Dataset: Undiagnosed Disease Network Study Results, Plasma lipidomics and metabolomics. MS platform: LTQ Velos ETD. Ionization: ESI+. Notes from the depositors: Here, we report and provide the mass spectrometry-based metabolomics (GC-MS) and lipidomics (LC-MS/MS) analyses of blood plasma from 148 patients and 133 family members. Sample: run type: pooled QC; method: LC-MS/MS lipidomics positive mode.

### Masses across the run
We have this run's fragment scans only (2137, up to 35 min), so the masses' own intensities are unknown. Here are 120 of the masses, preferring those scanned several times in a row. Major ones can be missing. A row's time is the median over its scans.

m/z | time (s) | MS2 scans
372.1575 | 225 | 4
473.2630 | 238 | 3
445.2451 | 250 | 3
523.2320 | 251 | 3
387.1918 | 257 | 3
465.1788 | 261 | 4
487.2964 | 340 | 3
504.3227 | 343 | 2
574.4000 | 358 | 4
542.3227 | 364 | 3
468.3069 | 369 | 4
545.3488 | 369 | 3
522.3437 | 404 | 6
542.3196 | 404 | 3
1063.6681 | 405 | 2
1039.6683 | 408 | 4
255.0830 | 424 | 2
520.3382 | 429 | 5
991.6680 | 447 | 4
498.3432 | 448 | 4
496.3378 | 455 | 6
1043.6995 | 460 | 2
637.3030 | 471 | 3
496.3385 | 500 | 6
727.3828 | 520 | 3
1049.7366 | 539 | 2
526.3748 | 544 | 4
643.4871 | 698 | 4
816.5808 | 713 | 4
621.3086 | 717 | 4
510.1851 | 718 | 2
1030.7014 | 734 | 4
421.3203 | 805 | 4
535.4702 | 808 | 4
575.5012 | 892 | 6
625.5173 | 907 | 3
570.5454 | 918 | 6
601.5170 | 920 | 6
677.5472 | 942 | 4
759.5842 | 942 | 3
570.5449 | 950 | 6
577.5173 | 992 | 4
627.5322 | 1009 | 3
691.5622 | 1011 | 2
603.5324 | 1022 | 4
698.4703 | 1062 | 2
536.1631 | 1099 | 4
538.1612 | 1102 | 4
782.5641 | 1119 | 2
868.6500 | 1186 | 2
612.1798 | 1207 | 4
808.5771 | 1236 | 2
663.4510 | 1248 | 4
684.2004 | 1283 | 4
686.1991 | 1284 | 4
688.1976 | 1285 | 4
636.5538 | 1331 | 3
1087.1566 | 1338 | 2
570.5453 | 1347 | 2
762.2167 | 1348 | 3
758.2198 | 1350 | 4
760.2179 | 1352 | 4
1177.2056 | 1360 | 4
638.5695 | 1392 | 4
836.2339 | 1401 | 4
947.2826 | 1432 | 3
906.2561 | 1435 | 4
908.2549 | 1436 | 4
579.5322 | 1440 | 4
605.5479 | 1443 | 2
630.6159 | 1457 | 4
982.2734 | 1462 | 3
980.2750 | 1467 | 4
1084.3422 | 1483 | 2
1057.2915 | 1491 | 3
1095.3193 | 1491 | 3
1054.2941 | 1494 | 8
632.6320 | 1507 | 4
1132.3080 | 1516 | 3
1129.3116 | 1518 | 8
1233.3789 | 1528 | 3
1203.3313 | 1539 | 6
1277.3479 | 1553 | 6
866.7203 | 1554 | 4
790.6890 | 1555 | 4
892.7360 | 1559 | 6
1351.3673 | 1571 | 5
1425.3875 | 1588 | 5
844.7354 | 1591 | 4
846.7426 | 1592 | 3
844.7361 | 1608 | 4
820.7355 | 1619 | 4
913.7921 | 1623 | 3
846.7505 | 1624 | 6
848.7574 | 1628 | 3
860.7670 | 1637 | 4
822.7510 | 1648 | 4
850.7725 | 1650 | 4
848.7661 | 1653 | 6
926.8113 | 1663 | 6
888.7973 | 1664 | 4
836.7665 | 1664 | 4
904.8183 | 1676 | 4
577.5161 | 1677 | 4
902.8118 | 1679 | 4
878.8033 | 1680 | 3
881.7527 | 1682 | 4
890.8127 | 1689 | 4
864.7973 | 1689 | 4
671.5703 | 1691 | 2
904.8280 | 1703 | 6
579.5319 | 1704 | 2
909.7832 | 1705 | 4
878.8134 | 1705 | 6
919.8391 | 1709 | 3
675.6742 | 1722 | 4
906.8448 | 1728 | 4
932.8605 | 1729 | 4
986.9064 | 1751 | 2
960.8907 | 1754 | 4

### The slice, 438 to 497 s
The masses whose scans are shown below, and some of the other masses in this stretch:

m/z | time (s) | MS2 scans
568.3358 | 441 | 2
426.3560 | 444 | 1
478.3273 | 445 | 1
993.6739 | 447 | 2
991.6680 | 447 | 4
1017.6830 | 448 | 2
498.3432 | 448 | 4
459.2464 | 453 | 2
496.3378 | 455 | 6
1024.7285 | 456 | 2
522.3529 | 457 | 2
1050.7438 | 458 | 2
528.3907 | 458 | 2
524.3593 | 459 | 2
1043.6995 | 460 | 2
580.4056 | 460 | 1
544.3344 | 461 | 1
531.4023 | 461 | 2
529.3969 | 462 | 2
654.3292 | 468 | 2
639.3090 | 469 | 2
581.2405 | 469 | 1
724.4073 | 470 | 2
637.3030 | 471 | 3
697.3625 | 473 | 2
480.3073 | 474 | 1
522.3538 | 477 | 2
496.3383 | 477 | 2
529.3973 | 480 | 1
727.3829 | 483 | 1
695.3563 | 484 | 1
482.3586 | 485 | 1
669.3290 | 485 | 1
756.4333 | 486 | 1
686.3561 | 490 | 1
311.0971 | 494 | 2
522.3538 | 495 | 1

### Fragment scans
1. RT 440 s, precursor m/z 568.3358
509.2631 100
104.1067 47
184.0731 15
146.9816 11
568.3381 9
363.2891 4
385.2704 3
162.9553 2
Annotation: Ion C28H52NNaO7P+, likely [M+Na]+ of C28H52NO7P; structure open. Confidence 0.92. Likely class: Glycerophospholipids.
Fragment ions: 104.1067: C5H14NO+; 146.9816: C2H5NaO4P+; 509.2631: C25H43NaO7P+ (loss of C3H9N); 568.3381: C28H52NNaO7P+ (precursor)

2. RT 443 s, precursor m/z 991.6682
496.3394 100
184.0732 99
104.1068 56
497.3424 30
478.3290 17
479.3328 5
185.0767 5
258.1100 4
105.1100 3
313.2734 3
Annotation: Ion formula C48H101N2O14P2+; adduct and structure open. Confidence 0.98. Likely class: Glycerophospholipids.
Fragment ions: 104.1068: C5H14NO+; 184.0732: C5H15NO4P+

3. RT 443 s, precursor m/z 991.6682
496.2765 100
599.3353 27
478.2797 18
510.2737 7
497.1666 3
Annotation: Ion formula C48H101N2O14P2+; adduct and structure open. This scan alone may not settle the call. Confidence 0.96.

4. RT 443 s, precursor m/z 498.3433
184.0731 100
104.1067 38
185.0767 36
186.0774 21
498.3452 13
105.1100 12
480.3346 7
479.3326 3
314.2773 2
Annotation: Best ion formula, uncertain: C24H51NO7P+. The selected precursor is its M+2 isotope peak. Confidence 0.56.

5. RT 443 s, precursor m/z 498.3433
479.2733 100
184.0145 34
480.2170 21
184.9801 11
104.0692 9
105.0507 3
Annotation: Best ion formula, uncertain: C24H51NO7P+. The selected precursor is its M+2 isotope peak.

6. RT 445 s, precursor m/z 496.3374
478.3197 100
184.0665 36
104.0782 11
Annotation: Best ion formula, uncertain: C24H51NO7P+. This scan alone may not settle the call.

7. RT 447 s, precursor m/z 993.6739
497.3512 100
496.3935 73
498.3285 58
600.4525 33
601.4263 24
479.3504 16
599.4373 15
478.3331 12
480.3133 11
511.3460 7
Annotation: Best ion formula, uncertain: C48H101N2O14P2+. The selected precursor is its M+2 isotope peak. Confidence 0.51.

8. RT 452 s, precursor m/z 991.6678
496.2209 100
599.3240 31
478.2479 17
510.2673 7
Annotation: Ion formula C48H101N2O14P2+; adduct and structure open. This scan alone may not settle the call. Confidence 0.97.
Fragment ions: 496.2209: C21H40NO8P2+

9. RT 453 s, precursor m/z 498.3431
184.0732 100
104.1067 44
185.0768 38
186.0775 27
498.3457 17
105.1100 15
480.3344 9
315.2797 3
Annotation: Best ion formula, uncertain: C24H51NO7P+. The selected precursor is its M+2 isotope peak. Confidence 0.71.

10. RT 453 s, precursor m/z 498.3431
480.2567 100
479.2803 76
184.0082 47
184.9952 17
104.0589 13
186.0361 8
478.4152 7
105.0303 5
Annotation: Best ion formula, uncertain: C27H48NO7+. This scan alone may not settle the call. Some main peaks are unassigned, so the spectrum may be mixed.

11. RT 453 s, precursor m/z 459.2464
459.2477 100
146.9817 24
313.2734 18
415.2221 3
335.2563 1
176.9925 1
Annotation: Tentatively C=COP(=O)(O)OCC(O)COC(=O)CCCCCCCCCCCCCCC or a related isomer (C21H41O7P, [M+Na]+). Confidence 0.51. Likely class: Glycerophospholipids.
Fragment ions: 146.9817: C2H5NaO4P+; 313.2734: C19H37O3+; 459.2477: C21H41NaO7P+ (precursor)
Possible structures for C21H41O7P [M+Na]+ (probability): C=COP(=O)(O)OCC(O)COC(=O)CCCCCCCCCCCCCCC: 25%; CCCCCCCCCCCCCCCC(=O)OCC(O)COP1(=O)OCCO1 (in silico): 10%; other: 65%

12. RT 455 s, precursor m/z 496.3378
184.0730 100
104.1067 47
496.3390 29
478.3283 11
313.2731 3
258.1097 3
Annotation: Level 3: LPC 16:0 | C24H50NO7P | [M+H]+.
Fragment ions: 104.1067: C5H14NO+; 184.0730: C5H15NO4P+; 478.3283: C24H49NO6P+ (loss of H2O); 496.3390: C24H51NO7P+ (precursor)

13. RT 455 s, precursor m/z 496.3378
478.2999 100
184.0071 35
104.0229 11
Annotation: Best ion formula, uncertain: C24H51NO7P+. Possibly formed in the source. Some main peaks are unassigned, so the spectrum may be mixed.

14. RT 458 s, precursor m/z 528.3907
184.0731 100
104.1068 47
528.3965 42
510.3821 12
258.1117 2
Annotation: Losses from the precursor: H2O to 510.3821. Fragments with one fitting formula: 104.1068 C5H14NO+. Possible markers: 104.1068 (choline). Formula candidates: C28H55N3O4P+, score 0.13.

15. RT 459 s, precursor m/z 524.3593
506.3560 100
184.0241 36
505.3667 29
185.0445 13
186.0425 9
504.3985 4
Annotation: Ion formula C26H53NO7P+; adduct and structure open. The selected precursor is its M+2 isotope peak.

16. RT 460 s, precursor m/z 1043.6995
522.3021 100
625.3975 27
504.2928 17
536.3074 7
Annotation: Ion formula C52H105N2O14P2+; adduct and structure open. This scan alone may not settle the call. Some main peaks are unassigned, so the spectrum may be mixed.

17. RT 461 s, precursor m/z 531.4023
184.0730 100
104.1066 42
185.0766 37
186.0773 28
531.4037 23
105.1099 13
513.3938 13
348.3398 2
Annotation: Losses from the precursor: H2O to 513.3938. Fragments with one fitting formula: 104.1066 C5H14NO+. Possible markers: 104.1066 (choline).

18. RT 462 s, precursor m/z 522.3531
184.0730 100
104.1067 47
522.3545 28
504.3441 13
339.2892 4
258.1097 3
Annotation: Lipid: LPC 18:1 (C26H52NO7P, [M+H]+).
Fragment ions: 104.1067: C5H14NO+; 184.0730: C5H15NO4P+; 504.3441: C26H51NO6P+ (loss of H2O); 522.3545: C26H53NO7P+ (precursor)

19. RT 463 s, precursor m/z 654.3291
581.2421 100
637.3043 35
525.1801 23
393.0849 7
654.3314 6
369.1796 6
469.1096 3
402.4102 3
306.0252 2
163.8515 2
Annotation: Best ion formula, uncertain: C33H54NO8P2+. Confidence 0.58.
Fragment ions: 393.0849: C15H23O8P2+; 525.1801: C25H35O8P2+; 581.2421: C29H43O8P2+ (loss of C4H11N); 637.3043: C33H51O8P2+ (loss of NH3); 654.3314: C33H54NO8P2+ (precursor)
Possible structures for C33H50O8P2 [M+NH4]+ (probability): CC(C)(C)c1ccc(OP2(=O)OCC3(CO2)COP(=O)(Oc2ccc(C(C)(C)C)cc2C(C)(C)C)OC3)c(C(C)(C)C)c1: 33%; other: 67%

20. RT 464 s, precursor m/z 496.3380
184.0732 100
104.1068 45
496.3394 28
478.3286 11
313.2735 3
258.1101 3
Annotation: Lipid: LPC 16:0 (C24H50NO7P, [M+H]+).
Fragment ions: 104.1068: C5H14NO+; 184.0732: C5H15NO4P+; 478.3286: C24H49NO6P+ (loss of H2O); 496.3394: C24H51NO7P+ (precursor)

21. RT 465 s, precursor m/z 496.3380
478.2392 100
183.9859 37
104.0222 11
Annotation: Ion formula C24H51NO7P+; adduct and structure open. This scan alone may not settle the call. Some main peaks are unassigned, so the spectrum may be mixed.

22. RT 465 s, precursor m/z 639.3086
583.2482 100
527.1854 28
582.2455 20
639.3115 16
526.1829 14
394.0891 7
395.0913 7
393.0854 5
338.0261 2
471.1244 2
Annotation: Losses from the precursor: C4H8 to 583.2482. Formula candidates: C31H47N2O12+, score 0.10.

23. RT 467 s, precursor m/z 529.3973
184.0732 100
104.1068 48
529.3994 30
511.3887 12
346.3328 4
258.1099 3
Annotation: Losses from the precursor: H2O to 511.3887. Fragments with one fitting formula: 104.1068 C5H14NO+. Possible markers: 104.1068 (choline). Formula candidates: C25H58N2O7P+, score 0.20.

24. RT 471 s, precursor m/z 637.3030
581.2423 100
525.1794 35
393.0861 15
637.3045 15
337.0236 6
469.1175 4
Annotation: Best ion formula, uncertain: C33H51O8P2+. This ion alone may not settle the call. Confidence 0.69.
Fragment ions: 337.0236: C11H15O8P2+; 393.0861: C15H23O8P2+; 525.1794: C25H35O8P2+; 581.2423: C29H43O8P2+ (loss of C4H8); 637.3045: C33H51O8P2+ (precursor)

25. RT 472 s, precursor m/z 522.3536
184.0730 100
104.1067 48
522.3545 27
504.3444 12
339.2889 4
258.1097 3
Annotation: Lipid: LPC 18:1 (C26H52NO7P, [M+H]+). The chain is known only by its carbons and double bonds.
Fragment ions: 104.1067: C5H14NO+; 184.0730: C5H15NO4P+; 504.3444: C26H51NO6P+ (loss of H2O); 522.3545: C26H53NO7P+ (precursor)

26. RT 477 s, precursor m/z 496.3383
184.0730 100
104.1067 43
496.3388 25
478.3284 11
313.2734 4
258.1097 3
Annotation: LPC 16:0, C24H50NO7P, [M+H]+; lysophosphatidylcholine by its class-specific fragments.
Fragment ions: 104.1067: C5H14NO+; 184.0730: C5H15NO4P+; 478.3284: C24H49NO6P+ (loss of H2O); 496.3388: C24H51NO7P+ (precursor)

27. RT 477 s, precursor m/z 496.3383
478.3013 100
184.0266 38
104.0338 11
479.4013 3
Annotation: Ion formula C24H51NO7P+; adduct and structure open. This scan alone may not settle the call.

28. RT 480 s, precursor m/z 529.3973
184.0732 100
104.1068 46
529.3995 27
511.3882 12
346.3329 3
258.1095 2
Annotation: Losses from the precursor: H2O to 511.3882. Formula candidates: C32H53N2O4+, score 0.83; C25H58N2O7P+, score 0.15. If right, neutral C32H52N2O4, [M+H]+. Under C32H53N2O4+: assigned ions: 511.3882 C32H51N2O3+, 104.1068 C5H14NO+.

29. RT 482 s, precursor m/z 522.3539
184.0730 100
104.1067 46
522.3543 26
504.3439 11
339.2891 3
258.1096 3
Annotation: [M+H]+ of LPC 18:1, C26H52NO7P (rule-based lipid annotation).
Fragment ions: 104.1067: C5H14NO+; 184.0730: C5H15NO4P+; 504.3439: C26H51NO6P+ (loss of H2O); 522.3543: C26H53NO7P+ (precursor)

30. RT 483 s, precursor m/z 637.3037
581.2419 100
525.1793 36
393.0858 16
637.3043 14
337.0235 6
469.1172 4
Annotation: Best ion formula, uncertain: C33H51O8P2+. This ion alone may not settle the call. Confidence 0.69.
Fragment ions: 337.0235: C11H15O8P2+; 393.0858: C15H23O8P2+; 525.1793: C25H35O8P2+; 581.2419: C29H43O8P2+ (loss of C4H8); 637.3043: C33H51O8P2+ (precursor)

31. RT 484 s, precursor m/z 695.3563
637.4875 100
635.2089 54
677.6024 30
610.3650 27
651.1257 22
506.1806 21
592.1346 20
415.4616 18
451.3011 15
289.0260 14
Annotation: Best ion formula, uncertain: C35H57N2O8P2+. This ion alone may not settle the call.

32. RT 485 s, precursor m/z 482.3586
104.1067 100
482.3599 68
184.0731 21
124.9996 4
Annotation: Likely the lipid LPC O-16:0 (C24H52NO6P, [M+H]+). Confidence 0.84.
Fragment ions: 104.1067: C5H14NO+; 124.9996: C2H6O4P+; 184.0731: C5H15NO4P+; 482.3599: C24H53NO6P+ (precursor)

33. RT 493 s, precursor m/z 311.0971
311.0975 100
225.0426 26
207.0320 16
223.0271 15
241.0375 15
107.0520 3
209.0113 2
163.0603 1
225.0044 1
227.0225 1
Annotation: Likely siloxane background ion. Confidence 0.95.

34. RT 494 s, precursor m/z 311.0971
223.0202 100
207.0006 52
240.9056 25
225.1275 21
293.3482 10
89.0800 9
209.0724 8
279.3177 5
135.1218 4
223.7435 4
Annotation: Likely siloxane background ion. This scan alone may not settle the call. Confidence 0.93.

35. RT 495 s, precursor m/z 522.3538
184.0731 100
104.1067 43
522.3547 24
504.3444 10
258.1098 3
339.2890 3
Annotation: Level 3: LPC 18:1 | C26H52NO7P | [M+H]+.
Fragment ions: 104.1067: C5H14NO+; 184.0731: C5H15NO4P+; 504.3444: C26H51NO6P+ (loss of H2O); 522.3547: C26H53NO7P+ (precursor)

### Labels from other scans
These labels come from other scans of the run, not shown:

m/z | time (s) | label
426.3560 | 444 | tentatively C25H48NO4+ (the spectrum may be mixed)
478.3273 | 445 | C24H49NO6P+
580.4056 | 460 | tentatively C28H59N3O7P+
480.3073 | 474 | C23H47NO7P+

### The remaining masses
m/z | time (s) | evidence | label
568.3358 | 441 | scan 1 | probably C28H52NO7P [M+Na]+
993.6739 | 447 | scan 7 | perhaps an isotope peak of C48H101N2O14P2+
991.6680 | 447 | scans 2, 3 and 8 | C48H101N2O14P2+
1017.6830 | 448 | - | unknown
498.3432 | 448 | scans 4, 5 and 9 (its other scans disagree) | perhaps an isotope peak of C24H51NO7P+
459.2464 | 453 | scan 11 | tentatively C=COP(=O)(O)OCC(O)COC(=O)CCCCCCCCCCCCCCC or an isomer, C21H41O7P [M+Na]+
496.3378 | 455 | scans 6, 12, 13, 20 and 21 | LPC 16:0, C24H50NO7P [M+H]+
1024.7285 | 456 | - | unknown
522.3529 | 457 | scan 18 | LPC 18:1, C26H52NO7P [M+H]+
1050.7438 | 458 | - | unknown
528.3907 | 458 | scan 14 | unknown
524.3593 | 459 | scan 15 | perhaps an isotope peak of C26H53NO7P+
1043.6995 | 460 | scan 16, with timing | probably [2M+H]+ of the molecule that gives 522.3529 (LPC 18:1)
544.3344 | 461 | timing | probably [M+Na]+ of the molecule that gives 522.3529 (LPC 18:1)
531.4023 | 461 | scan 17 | unknown
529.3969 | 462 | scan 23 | unknown
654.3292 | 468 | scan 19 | tentatively C33H54NO8P2+
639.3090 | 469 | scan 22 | unknown
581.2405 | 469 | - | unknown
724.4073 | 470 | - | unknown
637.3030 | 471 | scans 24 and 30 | tentatively C33H51O8P2+
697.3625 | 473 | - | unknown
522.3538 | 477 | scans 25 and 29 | LPC 18:1, C26H52NO7P [M+H]+
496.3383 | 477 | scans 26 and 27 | LPC 16:0, C24H50NO7P [M+H]+
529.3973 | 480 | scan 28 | unknown
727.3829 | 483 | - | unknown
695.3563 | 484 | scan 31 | tentatively C35H57N2O8P2+
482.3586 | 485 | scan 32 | likely LPC O-16:0, C24H52NO6P [M+H]+
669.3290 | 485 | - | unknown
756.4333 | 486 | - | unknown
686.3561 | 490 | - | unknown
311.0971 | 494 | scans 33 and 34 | probably a siloxane background ion
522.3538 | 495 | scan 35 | LPC 18:1, C26H52NO7P [M+H]+

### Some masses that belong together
- At 457 s, 3 masses probably come from one molecule, LPC 18:1 (C26H52NO7P): 522.3529 [M+H]+, 544.3344 [M+Na]+ and 1043.6995 [2M+H]+.